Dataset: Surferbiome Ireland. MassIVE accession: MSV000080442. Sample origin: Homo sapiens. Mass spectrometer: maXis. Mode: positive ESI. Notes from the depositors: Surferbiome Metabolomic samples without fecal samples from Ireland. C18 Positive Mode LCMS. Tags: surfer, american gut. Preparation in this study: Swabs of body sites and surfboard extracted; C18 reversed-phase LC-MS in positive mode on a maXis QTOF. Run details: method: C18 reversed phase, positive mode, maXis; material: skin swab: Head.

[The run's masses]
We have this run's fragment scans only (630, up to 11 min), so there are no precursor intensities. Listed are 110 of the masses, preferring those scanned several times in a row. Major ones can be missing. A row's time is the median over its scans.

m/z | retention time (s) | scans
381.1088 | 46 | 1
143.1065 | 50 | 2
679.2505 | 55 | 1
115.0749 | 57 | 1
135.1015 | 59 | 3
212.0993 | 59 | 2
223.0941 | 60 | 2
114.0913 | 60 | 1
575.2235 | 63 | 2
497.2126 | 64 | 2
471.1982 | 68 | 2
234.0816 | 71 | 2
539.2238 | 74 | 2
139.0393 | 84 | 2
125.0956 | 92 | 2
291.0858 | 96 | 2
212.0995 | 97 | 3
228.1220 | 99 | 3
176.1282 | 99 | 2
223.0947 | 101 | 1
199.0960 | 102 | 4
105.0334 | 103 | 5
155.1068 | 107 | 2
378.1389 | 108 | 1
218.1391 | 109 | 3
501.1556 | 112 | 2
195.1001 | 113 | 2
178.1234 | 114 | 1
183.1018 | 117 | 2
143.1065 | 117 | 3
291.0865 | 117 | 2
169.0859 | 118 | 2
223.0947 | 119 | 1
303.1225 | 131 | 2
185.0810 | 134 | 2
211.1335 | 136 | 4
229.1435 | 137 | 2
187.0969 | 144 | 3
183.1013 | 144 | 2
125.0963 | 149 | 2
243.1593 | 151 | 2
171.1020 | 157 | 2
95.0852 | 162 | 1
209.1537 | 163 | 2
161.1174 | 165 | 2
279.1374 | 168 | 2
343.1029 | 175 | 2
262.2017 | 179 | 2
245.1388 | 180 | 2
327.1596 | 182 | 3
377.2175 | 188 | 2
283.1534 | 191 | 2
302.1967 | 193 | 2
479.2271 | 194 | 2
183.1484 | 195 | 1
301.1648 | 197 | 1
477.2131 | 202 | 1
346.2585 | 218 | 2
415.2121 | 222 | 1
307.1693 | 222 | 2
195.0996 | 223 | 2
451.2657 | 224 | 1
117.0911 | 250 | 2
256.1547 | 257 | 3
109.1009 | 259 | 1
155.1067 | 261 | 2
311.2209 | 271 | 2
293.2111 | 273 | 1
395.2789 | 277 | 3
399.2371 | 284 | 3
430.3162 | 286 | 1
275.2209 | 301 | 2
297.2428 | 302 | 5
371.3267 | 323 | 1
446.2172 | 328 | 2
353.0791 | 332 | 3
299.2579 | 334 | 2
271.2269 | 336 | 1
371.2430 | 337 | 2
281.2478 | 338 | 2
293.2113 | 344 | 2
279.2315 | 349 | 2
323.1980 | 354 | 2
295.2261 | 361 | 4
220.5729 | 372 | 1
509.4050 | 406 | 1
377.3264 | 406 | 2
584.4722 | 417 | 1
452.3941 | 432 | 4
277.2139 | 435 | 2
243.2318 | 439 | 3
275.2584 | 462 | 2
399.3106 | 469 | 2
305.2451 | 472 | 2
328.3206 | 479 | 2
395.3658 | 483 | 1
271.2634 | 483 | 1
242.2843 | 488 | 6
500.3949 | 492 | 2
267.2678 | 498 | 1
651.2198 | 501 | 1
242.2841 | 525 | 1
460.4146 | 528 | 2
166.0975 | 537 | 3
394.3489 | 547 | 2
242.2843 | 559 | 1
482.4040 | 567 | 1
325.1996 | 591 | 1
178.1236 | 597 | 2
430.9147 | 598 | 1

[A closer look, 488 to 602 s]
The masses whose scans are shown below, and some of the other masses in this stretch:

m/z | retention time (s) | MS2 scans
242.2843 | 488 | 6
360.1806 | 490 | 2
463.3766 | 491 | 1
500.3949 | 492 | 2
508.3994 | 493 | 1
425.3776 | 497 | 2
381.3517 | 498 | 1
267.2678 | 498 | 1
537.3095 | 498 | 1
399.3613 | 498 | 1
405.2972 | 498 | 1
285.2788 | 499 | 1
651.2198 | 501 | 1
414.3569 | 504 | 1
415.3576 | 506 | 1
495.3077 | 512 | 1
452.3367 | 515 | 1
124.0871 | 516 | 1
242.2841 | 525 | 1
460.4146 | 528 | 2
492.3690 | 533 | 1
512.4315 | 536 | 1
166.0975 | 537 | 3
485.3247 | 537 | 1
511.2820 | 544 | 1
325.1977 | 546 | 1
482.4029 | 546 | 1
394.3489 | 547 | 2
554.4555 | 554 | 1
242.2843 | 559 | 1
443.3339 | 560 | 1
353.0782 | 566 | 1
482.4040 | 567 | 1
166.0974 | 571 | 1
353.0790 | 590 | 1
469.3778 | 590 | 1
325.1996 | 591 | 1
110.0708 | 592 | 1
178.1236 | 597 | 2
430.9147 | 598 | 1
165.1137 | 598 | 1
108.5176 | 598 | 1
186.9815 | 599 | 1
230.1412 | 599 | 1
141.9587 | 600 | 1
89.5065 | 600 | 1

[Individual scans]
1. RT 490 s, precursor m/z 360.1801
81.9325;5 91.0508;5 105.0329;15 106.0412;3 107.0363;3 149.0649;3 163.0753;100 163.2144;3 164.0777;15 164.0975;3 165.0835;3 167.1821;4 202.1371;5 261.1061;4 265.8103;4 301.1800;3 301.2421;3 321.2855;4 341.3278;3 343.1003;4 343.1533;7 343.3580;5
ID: Ion formula C20H26NO5+; adduct and structure open. This scan alone may not settle the call. (p = 0.94).
Annotated peaks: 343.1533: C20H23O5+; 163.0753: C10H11O2+; 105.0329: C7H5O+

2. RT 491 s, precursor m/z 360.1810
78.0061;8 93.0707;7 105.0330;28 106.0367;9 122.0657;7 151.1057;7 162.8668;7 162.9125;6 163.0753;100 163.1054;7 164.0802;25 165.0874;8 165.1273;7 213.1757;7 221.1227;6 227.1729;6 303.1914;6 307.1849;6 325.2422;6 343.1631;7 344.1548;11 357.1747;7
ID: Ion formula C20H26NO5+; adduct and structure open. (p = 0.96).
Annotated peaks: 165.1273: C11H17O+; 163.0753: C10H11O2+; 105.0330: C7H5O+; 93.0707: C7H9+

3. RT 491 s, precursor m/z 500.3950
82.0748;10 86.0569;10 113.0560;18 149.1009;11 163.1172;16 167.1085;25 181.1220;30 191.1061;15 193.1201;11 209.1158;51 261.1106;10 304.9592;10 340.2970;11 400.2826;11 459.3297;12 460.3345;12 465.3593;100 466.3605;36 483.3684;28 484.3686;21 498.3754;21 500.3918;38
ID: Tentative composition C28H54NO6+.

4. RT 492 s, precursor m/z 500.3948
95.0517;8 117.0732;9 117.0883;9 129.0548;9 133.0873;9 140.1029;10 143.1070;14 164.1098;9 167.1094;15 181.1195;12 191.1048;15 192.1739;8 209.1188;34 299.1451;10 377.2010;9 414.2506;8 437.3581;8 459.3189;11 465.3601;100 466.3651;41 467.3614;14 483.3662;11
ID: Tentative composition C28H54NO6+. (p = 0.56).
Annotated peaks: 483.3662: C28H51O6+; 467.3614: C27H49NO5+•; 465.3601: C28H49O5+; 209.1188: C15H15N+•; 192.1739: C13H22N+; 143.1070: C8H15O2+; 129.0548: C6H9O3+

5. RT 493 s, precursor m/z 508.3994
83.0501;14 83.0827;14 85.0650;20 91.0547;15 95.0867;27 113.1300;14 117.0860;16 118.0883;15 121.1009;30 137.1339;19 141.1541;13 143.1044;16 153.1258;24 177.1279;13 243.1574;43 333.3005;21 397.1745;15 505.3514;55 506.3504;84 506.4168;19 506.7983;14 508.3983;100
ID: Tentative composition C30H54NO5+. This scan alone may not settle the call.

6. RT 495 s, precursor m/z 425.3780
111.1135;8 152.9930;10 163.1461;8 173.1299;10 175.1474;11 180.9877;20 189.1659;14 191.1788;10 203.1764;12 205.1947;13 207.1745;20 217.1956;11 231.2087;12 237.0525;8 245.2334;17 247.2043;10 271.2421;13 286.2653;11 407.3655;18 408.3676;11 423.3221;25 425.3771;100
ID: Ion formula C30H49O+; adduct and structure open.

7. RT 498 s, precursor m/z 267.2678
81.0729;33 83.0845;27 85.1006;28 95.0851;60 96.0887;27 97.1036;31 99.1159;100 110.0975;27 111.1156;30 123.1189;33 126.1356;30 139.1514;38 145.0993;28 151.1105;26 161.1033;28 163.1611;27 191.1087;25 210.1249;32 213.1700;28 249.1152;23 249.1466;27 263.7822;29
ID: Ion formula C18H35O+; adduct and structure open. Much of the strong signal is not assigned to this ion.

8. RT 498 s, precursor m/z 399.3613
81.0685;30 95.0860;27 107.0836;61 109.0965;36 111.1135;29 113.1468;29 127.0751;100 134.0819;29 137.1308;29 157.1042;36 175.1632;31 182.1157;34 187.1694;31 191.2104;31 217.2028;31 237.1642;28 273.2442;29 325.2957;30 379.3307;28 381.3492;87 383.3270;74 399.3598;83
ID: Tentative composition C28H47O+. This scan alone may not settle the call.

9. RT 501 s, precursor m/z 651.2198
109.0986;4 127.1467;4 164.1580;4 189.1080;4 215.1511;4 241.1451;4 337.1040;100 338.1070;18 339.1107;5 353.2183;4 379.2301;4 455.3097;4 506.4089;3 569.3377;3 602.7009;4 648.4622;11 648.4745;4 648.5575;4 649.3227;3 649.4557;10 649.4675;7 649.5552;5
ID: Tentatively Diethylene glycol dibenzoate, O=C(OCCOCCOC(=O)c1ccccc1)c1ccccc1 (C18H18O5, [2M+Na]+). Another ion of the same compound would help confirm this. (p = 0.67).
Annotated peaks: 337.1040: C18H18NaO5+

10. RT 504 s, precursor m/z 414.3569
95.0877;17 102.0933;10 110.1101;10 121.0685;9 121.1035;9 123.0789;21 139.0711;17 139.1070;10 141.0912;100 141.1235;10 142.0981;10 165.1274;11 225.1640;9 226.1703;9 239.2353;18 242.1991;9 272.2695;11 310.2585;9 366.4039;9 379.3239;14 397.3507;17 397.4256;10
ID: Tentative composition C24H48NO4+. This scan alone may not settle the call.

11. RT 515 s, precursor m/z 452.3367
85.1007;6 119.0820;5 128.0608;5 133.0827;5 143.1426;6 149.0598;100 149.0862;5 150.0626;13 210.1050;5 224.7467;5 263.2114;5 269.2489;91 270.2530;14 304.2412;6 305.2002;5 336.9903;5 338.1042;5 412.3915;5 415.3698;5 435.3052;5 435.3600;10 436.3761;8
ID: Tentative composition C26H46NO5+. (p = 0.57).
Annotated peaks: 269.2489: C17H33O2+; 149.0598: C9H9O2+; 143.1426: C9H19O+; 85.1007: C6H13+

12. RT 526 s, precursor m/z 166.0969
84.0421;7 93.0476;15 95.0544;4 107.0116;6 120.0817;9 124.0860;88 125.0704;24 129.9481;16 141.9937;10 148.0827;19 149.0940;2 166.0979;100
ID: Ion C8H12N3O+, likely [M+H]+ of C8H11N3O; structure open. (p = 0.83).
Structure candidates for C8H11N3O [M+H]+, most likely first: N-(2,4-diaminophenyl)acetamide, CC(=O)Nc1ccc(N)cc1N (0.06); CC(=O)Nc1cc(C)cc(N)n1 (in silico) (0.04); CC(=O)Nc1ccc(C)c(N)n1 (in silico) (0.03); CC(=O)Nc1nc(N)ccc1C (in silico) (0.03); other (0.84)
Annotated peaks: 166.0979: C8H12N3O+ precursor; 125.0704: C6H9N2O+; 124.0860: C6H10N3+

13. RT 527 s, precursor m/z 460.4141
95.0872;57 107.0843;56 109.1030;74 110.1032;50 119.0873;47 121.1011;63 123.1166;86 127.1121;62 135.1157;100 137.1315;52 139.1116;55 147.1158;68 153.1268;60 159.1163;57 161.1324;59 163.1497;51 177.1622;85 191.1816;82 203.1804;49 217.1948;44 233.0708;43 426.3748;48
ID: Tentative composition C30H54NO2+.

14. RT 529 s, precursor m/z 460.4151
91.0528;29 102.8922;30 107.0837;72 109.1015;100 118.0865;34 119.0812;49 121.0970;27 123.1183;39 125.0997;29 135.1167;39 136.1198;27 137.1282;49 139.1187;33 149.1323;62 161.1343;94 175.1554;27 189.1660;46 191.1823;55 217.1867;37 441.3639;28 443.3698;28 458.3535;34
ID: Ion formula C30H54NO2+; adduct and structure open. Much of the strong signal is not assigned to this ion.

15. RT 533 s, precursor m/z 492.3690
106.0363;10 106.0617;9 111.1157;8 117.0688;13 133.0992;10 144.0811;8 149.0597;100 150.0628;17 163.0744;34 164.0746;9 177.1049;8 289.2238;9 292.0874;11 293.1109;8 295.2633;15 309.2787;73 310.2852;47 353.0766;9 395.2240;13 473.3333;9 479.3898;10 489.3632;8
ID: Tentative composition C29H50NO5+. (p = 0.81).
Annotated peaks: 309.2787: C20H37O2+; 295.2633: C19H35O2+; 163.0744: C10H11O2+; 149.0597: C9H9O2+; 144.0811: C10H10N+

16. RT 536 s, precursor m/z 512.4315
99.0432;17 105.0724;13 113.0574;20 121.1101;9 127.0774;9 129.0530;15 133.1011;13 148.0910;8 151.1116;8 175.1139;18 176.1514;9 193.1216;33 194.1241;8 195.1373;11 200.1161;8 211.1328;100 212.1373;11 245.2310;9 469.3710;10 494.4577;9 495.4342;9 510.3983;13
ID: Small ions: 133.1011 C10H13+.

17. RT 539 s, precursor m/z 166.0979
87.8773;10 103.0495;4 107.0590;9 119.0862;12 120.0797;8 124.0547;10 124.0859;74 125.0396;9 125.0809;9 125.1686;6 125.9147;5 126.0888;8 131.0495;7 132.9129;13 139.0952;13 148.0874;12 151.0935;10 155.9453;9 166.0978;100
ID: Ion formula C8H12N3O+; adduct and structure open. This scan alone may not settle the call.

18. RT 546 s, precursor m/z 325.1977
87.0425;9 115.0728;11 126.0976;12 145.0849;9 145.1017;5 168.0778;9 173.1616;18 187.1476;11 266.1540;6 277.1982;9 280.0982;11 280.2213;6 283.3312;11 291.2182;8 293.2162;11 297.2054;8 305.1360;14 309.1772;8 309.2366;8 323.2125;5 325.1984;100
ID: Tentative composition C16H30NaO5+. This scan alone may not settle the call.

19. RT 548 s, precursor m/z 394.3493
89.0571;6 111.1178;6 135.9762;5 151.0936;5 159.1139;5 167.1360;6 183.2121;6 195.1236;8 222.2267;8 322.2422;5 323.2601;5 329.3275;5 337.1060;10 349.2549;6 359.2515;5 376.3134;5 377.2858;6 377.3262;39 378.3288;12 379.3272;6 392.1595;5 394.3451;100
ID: Small ions: 111.1178 C8H15+.

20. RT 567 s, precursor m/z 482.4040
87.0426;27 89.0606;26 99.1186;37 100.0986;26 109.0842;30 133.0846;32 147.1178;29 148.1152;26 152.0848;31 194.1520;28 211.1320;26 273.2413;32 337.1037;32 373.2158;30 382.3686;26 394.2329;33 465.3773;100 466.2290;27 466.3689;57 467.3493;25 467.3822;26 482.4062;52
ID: Tentative composition C25H56NO7+. This spectrum alone may not be enough to confirm it. Much of the strong signal is not assigned to this ion.

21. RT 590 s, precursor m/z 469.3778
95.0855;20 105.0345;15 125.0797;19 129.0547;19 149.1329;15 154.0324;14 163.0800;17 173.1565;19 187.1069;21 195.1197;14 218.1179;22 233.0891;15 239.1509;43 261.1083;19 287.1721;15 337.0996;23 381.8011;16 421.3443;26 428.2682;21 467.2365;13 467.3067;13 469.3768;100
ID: Small ions: 149.1329 C11H17+, 95.0855 C7H11+.

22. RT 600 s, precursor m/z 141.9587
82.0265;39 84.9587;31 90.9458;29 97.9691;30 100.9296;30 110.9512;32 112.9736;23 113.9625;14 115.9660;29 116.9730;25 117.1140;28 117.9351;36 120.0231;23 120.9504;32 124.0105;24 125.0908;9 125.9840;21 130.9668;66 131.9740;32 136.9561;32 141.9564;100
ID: Neutral losses: CO to 113.9625, CO2 to 97.9691.

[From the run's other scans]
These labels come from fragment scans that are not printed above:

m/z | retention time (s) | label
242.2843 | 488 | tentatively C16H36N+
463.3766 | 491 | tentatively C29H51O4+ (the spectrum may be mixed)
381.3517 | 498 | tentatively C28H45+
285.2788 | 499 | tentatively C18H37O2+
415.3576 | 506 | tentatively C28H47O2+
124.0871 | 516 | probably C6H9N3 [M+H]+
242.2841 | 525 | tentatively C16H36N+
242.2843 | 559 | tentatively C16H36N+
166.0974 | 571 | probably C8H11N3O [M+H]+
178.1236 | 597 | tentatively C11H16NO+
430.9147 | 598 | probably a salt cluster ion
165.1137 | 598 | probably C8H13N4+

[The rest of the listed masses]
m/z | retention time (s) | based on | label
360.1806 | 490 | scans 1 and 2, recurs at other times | probably C20H26NO5+ (perhaps background, or a peak's tail)
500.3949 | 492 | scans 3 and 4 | tentatively C28H54NO6+
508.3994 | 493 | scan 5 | tentatively C30H54NO5+
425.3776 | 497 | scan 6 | probably C30H49O+
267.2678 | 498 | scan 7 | probably C18H35O+ (the spectrum may be mixed)
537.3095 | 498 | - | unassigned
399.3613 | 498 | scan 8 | tentatively C28H47O+
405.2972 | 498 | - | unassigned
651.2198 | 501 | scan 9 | tentatively Diethylene glycol dibenzoate, C18H18O5 [2M+Na]+, usually a lab contaminant
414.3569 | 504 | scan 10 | tentatively C24H48NO4+
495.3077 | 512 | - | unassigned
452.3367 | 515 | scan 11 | tentatively C26H46NO5+
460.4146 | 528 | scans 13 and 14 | tentatively C30H54NO2+
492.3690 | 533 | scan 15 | tentatively C29H50NO5+
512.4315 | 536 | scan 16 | unassigned
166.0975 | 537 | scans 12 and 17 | probably C8H11N3O [M+H]+
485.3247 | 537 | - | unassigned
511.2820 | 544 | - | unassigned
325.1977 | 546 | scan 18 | tentatively C16H30NaO5+
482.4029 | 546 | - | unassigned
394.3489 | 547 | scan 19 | unassigned
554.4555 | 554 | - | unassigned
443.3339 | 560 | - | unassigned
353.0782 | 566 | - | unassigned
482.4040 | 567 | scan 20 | tentatively C25H56NO7+ (the spectrum may be mixed)
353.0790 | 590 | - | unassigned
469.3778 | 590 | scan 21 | unassigned
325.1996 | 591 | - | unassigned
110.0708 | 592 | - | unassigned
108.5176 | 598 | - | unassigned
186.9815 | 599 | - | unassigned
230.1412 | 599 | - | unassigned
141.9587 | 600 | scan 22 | unassigned
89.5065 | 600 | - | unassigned